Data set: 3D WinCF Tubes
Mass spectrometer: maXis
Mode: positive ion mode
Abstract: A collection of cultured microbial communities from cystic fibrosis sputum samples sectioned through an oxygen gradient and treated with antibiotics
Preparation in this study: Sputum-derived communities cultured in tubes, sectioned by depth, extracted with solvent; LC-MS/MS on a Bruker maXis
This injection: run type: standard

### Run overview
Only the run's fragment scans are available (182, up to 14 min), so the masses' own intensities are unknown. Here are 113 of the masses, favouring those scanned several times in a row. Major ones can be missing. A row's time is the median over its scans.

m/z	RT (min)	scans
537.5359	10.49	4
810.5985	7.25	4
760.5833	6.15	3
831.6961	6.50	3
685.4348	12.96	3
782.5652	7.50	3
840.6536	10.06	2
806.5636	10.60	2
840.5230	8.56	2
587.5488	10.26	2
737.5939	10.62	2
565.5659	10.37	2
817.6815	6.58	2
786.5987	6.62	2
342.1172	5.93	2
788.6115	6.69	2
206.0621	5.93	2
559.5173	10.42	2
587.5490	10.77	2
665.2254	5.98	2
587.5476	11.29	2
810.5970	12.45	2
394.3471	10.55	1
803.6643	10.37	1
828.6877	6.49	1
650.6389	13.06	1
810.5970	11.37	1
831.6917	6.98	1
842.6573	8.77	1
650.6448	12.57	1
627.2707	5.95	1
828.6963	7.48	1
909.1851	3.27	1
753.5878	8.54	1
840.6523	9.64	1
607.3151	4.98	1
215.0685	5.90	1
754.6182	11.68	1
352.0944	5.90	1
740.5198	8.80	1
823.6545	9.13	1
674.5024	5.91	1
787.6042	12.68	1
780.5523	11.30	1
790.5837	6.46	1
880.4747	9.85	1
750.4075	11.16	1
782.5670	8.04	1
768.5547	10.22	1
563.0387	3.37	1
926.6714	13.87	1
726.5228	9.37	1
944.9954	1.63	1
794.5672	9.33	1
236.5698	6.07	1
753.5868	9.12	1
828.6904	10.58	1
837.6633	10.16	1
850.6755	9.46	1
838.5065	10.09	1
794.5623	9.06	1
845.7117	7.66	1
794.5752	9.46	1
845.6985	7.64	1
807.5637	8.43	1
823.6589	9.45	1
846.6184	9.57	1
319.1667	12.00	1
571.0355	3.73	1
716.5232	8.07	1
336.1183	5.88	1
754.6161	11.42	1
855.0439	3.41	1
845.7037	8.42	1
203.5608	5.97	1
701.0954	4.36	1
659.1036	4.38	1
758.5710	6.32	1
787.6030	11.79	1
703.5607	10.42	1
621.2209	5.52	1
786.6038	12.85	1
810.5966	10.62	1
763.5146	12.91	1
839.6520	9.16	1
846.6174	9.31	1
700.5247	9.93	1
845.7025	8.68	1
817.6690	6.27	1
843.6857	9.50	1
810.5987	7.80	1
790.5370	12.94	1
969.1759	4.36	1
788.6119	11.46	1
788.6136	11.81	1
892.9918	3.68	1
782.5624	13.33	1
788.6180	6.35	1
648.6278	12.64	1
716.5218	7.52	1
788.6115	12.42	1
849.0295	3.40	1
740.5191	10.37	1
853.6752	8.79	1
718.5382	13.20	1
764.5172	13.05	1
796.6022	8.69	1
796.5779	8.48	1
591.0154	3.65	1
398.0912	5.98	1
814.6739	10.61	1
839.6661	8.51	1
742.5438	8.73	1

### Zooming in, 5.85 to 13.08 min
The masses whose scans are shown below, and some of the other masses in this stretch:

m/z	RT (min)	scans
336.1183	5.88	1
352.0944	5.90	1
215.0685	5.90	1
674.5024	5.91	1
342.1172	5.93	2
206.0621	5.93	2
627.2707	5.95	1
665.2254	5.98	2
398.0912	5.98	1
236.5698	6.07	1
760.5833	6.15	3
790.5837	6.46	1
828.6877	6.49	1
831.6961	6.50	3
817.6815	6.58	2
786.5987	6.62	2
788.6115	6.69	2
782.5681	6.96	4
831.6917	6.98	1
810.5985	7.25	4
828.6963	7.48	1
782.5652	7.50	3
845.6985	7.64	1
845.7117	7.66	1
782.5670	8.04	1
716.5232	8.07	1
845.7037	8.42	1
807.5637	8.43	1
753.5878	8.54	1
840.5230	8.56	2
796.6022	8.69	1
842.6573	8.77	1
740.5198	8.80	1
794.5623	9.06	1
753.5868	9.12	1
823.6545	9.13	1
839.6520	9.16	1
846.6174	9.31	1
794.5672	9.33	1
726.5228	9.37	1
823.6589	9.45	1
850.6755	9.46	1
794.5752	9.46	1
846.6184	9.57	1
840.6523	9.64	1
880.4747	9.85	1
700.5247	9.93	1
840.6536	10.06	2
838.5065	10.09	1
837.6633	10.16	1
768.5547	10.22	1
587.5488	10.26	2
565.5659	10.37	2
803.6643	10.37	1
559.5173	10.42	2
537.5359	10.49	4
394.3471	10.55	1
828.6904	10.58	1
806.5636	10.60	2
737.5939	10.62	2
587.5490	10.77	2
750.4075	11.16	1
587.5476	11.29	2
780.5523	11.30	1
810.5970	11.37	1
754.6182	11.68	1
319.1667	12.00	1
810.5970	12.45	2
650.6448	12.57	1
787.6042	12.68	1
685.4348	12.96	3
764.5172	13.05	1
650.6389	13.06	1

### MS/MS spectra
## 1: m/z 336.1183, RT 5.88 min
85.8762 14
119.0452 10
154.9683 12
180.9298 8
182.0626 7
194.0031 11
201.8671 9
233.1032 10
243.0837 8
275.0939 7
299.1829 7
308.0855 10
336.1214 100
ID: Best ion formula, uncertain: C18H19NNaO4+. This scan alone may not settle the call.

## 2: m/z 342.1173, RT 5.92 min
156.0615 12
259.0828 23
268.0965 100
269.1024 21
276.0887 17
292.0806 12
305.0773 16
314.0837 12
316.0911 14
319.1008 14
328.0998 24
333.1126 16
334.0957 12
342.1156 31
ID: Losses from the precursor: C2H4 to 314.0837.

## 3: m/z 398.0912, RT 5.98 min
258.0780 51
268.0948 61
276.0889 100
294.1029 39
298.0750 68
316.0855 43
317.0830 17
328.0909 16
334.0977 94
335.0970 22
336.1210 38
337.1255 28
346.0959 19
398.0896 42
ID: No annotation.

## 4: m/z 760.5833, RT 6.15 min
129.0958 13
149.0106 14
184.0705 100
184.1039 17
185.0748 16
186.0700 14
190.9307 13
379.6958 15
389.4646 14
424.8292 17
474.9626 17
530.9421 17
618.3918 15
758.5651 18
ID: The ion is C42H83NO8P+. Some main peaks are unassigned, so the spectrum may be mixed.

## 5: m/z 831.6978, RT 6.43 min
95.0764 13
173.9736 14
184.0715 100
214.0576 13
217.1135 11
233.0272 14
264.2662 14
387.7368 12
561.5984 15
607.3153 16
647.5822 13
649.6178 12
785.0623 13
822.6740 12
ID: Best ion formula, uncertain: C47H96N2O7P+.
Annotated peaks: 264.2662 C18H34N+; 561.5984 C39H77O+

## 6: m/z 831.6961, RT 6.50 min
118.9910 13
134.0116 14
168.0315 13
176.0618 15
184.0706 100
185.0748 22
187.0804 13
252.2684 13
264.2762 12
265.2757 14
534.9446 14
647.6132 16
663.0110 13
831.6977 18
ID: Best ion formula, uncertain: C47H96N2O7P+. This scan alone may not settle the call.

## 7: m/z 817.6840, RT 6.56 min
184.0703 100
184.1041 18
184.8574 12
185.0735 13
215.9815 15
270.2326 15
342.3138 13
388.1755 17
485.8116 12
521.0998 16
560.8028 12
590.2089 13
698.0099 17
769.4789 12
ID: Best ion formula, uncertain: C46H94N2O7P+. This scan alone may not settle the call.

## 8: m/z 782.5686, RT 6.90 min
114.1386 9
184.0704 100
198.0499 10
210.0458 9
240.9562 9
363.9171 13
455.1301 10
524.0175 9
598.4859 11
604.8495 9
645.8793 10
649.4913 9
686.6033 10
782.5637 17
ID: Best ion formula, uncertain: C44H81NO8P+.

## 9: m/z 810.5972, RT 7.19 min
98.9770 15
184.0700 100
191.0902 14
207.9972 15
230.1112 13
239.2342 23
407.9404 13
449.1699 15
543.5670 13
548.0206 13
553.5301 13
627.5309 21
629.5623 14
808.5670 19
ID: Best ion formula, uncertain: C46H85NO8P+.

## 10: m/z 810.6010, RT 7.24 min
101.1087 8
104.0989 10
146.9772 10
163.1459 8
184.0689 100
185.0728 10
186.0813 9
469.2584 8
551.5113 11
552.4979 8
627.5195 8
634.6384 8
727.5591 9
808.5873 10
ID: The ion is C46H85NO8P+.

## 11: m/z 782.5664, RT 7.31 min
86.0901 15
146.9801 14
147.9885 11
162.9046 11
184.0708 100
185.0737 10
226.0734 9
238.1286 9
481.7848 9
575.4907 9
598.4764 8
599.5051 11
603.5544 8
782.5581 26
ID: A weak lead: PC 36:4, C44H80NO8P, [M+H]+. Estimated probability 0.67.

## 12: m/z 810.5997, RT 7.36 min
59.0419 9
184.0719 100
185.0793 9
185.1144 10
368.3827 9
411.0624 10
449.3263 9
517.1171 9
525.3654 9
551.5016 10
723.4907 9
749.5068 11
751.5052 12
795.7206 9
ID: Likely the lipid PC 38:4 (C46H84NO8P, [M+H]+). Estimated probability 0.74.
Annotated peaks: 185.0793 C9H13O4+; 449.3263 C27H45O5+; 525.3654 C30H54O5P+; 551.5016 C35H67O4+; 723.4907 C41H72O8P+

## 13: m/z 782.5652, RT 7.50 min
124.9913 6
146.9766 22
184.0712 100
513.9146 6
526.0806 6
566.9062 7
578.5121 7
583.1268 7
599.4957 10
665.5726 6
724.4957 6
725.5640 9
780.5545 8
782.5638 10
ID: A weak lead: PC 36:4, C44H80NO8P, [M+H]+. Estimated probability 0.64.
Annotated peaks: 578.5121 C36H68NO4+; 782.5638 C44H81NO8P+ (precursor)

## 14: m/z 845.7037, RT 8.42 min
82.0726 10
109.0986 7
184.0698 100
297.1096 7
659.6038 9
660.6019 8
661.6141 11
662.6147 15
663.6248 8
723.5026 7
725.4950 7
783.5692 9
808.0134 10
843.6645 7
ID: Best ion formula, uncertain: C48H98N2O7P+. This scan alone may not settle the call.

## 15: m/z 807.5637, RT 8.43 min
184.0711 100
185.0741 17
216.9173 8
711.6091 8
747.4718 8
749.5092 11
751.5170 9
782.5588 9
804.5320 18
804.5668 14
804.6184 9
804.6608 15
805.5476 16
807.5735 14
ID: Best ion formula, uncertain: C45H80N2O8P+.
Annotated peaks: 749.5092 C43H74O8P+

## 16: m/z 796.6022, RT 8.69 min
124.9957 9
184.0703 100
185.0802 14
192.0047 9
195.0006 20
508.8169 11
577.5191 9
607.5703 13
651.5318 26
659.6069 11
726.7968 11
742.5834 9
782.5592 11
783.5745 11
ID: Best ion formula, uncertain: C45H84N2O7P+. The selected precursor is its M+1 isotope peak.

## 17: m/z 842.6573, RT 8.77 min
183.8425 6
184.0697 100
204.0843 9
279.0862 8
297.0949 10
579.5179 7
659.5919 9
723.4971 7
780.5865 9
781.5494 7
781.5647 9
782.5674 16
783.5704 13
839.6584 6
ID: Best ion formula, uncertain: C48H93NO8P+.

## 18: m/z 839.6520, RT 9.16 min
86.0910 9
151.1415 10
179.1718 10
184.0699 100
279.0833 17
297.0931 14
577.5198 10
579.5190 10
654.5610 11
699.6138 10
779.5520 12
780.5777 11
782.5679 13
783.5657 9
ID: Losses from the precursor: C3H9N to 780.5777.

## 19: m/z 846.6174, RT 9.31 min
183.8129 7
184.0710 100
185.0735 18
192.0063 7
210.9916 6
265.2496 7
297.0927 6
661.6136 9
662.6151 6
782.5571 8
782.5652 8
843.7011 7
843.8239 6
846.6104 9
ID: Best ion formula, uncertain: C46H89NO10P+. Estimated probability 0.57.
Annotated peaks: 265.2496 C18H33O+; 661.6136 C43H81O4+; 662.6151 C39H85NO4P+; 782.5652 C44H81NO8P+; 846.6104 C46H89NO10P+ (precursor)

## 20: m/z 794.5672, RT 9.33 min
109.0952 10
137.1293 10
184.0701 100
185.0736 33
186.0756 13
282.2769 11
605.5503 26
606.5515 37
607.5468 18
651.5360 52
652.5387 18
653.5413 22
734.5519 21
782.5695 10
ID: Best ion formula, uncertain: C45H81NO8P+.

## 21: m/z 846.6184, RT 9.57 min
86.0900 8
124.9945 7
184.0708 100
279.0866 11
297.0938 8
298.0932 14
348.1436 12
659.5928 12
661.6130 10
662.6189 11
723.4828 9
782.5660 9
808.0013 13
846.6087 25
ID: Best ion formula, uncertain: C46H89NO10P+. This scan alone may not settle the call. Estimated probability 0.73.
Annotated peaks: 279.0866 C14H15O6+; 297.0938 C14H17O7+; 298.0932 C13H16NO7+; 659.5928 C43H79O4+; 661.6130 C43H81O4+; 662.6189 C39H85NO4P+; 782.5660 C44H81NO8P+

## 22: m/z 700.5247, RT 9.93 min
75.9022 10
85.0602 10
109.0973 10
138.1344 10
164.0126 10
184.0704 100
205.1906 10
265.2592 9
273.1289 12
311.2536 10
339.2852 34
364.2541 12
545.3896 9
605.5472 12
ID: Best ion formula, uncertain: C39H75NO7P+.

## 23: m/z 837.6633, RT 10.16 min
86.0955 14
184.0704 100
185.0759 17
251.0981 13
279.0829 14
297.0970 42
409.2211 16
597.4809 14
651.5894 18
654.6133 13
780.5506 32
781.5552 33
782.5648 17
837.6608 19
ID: No confident match or formula.

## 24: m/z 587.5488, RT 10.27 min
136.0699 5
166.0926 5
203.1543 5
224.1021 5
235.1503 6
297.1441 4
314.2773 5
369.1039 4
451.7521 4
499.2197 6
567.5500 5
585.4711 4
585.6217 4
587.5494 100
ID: Best ion formula, uncertain: C36H72N2NaO2+. This ion alone may not settle the call.

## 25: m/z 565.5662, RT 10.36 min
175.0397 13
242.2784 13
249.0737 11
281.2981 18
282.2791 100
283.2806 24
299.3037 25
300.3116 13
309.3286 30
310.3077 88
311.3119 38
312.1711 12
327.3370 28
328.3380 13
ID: Best ion formula, uncertain: C36H73N2O2+. Estimated probability 0.74.
Chance of each structure for C36H72N2O2 [M+H]+: 0.29 N-[2-(hexadecanoylamino)ethyl]octadecanamide, CCCCCCCCCCCCCCCCCC(=O)NCCNC(=O)CCCCCCCCCCCCCCC; 0.13 N-[4-(hexadecanoylamino)butyl]hexadecanamide, CCCCCCCCCCCCCCCC(=O)NCCCCNC(=O)CCCCCCCCCCCCCCC; 0.58 not listed
Annotated peaks: 282.2791 C18H36NO+; 299.3037 C18H39N2O+; 310.3077 C20H40NO+; 327.3370 C20H43N2O+

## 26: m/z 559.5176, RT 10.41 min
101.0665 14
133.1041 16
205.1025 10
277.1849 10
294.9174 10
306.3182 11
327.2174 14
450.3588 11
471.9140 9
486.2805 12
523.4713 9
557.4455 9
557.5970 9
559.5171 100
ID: Best ion formula, uncertain: C34H68N2NaO2+. This ion alone may not settle the call.

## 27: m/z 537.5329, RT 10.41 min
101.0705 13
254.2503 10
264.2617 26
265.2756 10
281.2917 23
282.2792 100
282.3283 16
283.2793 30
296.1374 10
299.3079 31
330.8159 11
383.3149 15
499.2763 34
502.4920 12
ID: The ion is C34H69N2O2+. This scan alone may not settle the call.

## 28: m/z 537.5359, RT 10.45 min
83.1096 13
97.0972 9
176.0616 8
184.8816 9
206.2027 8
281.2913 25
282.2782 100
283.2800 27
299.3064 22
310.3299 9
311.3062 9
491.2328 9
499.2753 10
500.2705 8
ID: Best ion formula, uncertain: C34H69N2O2+. Estimated probability 0.54.
Chance of each structure for C34H68N2O2 [M+H]+: 0.29 N-[2-(hexadecanoylamino)ethyl]hexadecanamide, CCCCCCCCCCCCCCCC(=O)NCCNC(=O)CCCCCCCCCCCCCCC; 0.71 not listed
Annotated peaks: 282.2782 C18H36NO+; 299.3064 C18H39N2O+; 311.3062 C19H39N2O+

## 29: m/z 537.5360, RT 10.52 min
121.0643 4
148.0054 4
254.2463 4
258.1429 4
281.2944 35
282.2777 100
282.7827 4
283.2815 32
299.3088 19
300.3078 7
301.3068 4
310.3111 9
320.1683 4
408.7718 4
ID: Likely formula C34H68N2O2 ([M+H]+, ion C34H69N2O2+). This scan alone may not settle the call. Estimated probability 0.70.
Chance of each structure for C34H68N2O2 [M+H]+: 0.24 N-[2-(hexadecanoylamino)ethyl]hexadecanamide, CCCCCCCCCCCCCCCC(=O)NCCNC(=O)CCCCCCCCCCCCCCC; 0.03 2-hexyl-N-[2-(2-hexyldecanoylamino)ethyl]decanamide, CCCCCCCCC(CCCCCC)C(=O)NCCNC(=O)C(CCCCCC)CCCCCCCC; 0.73 not listed
Annotated peaks: 281.2944 C18H37N2+; 282.2777 C18H36NO+; 310.3111 C20H40NO+

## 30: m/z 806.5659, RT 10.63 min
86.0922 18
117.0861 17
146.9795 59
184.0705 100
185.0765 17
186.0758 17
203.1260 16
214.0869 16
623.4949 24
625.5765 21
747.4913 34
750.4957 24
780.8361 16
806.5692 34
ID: Best ion formula, uncertain: C46H81NO8P+.

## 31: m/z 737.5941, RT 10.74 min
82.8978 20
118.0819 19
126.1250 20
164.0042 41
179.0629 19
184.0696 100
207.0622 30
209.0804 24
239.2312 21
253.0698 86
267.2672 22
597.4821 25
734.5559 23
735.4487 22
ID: Best ion formula, uncertain: C43H82N2O5P+. Some main peaks are unassigned, so the spectrum may be mixed.

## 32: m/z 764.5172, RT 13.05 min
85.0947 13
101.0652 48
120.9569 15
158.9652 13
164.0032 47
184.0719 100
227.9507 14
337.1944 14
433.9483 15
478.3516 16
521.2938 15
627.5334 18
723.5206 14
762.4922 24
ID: Best ion formula, uncertain: C43H75NO8P+. This scan alone may not settle the call.

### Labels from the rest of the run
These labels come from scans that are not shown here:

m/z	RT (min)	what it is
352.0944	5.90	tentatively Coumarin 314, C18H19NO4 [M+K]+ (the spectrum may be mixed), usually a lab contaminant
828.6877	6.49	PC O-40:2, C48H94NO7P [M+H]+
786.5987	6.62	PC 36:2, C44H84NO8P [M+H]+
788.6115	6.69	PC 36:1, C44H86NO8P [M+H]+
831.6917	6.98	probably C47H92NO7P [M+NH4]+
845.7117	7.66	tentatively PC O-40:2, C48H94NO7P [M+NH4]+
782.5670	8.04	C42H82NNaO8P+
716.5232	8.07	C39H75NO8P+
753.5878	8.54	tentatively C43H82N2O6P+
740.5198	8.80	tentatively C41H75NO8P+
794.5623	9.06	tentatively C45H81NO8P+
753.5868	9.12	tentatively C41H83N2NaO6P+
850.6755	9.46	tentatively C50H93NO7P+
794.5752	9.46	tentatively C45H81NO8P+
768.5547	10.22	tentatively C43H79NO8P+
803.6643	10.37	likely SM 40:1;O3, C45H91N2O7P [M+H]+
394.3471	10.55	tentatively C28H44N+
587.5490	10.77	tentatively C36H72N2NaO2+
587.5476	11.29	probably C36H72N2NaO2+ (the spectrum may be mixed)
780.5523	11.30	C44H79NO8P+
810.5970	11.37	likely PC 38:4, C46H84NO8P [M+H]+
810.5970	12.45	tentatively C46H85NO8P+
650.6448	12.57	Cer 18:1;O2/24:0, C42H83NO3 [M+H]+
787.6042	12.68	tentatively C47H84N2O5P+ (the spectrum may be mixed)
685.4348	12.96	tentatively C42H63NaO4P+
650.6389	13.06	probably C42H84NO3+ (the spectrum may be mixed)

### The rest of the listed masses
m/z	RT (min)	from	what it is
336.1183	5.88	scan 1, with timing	probably [M+Na]+ of the molecule that gives 352.0944 (tentatively Coumarin 314), usually a lab contaminant
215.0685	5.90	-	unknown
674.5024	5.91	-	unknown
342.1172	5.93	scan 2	unknown
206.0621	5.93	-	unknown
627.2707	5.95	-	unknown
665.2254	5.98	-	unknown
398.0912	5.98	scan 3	unknown
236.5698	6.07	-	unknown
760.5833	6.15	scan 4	probably C42H83NO8P+ (the spectrum may be mixed)
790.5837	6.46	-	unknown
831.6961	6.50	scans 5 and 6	tentatively C47H96N2O7P+
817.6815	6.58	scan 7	tentatively C46H94N2O7P+
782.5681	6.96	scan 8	tentatively C44H81NO8P+
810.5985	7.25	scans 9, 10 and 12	likely PC 38:4, C46H84NO8P [M+H]+
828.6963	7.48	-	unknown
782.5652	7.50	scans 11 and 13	tentatively PC 36:4, C44H80NO8P [M+H]+
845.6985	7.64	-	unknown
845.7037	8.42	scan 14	tentatively C48H98N2O7P+
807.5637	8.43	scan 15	tentatively C45H80N2O8P+
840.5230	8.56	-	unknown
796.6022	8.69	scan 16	perhaps an isotope peak of C45H84N2O7P+
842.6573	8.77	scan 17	tentatively C48H93NO8P+
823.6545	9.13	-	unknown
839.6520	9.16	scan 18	unknown
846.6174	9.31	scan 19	tentatively C46H89NO10P+
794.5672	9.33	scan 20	tentatively C45H81NO8P+
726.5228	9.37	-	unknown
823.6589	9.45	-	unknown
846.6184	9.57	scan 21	tentatively C46H89NO10P+
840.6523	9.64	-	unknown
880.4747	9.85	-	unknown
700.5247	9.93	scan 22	tentatively C39H75NO7P+
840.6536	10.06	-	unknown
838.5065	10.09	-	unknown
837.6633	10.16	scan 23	unknown
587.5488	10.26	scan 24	tentatively C36H72N2NaO2+
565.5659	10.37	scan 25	tentatively C36H73N2O2+
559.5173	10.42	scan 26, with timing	probably [M+Na]+ of the molecule that gives 537.5359 (C34H68N2O2)
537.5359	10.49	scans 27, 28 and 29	probably C34H68N2O2 [M+H]+
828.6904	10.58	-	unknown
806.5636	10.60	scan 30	tentatively C46H81NO8P+
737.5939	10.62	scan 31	tentatively C43H82N2O5P+ (the spectrum may be mixed)
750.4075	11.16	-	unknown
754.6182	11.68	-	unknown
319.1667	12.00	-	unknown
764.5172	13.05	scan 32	tentatively C43H75NO8P+

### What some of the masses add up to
- At 5.90 min, 2 masses probably come from one molecule, tentatively Coumarin 314 (C18H19NO4), usually a lab contaminant: 352.0944 [M+K]+ and 336.1183 [M+Na]+.
- At 10.49 min, 2 masses probably come from one molecule, C34H68N2O2: 537.5359 [M+H]+ and 559.5173 [M+Na]+.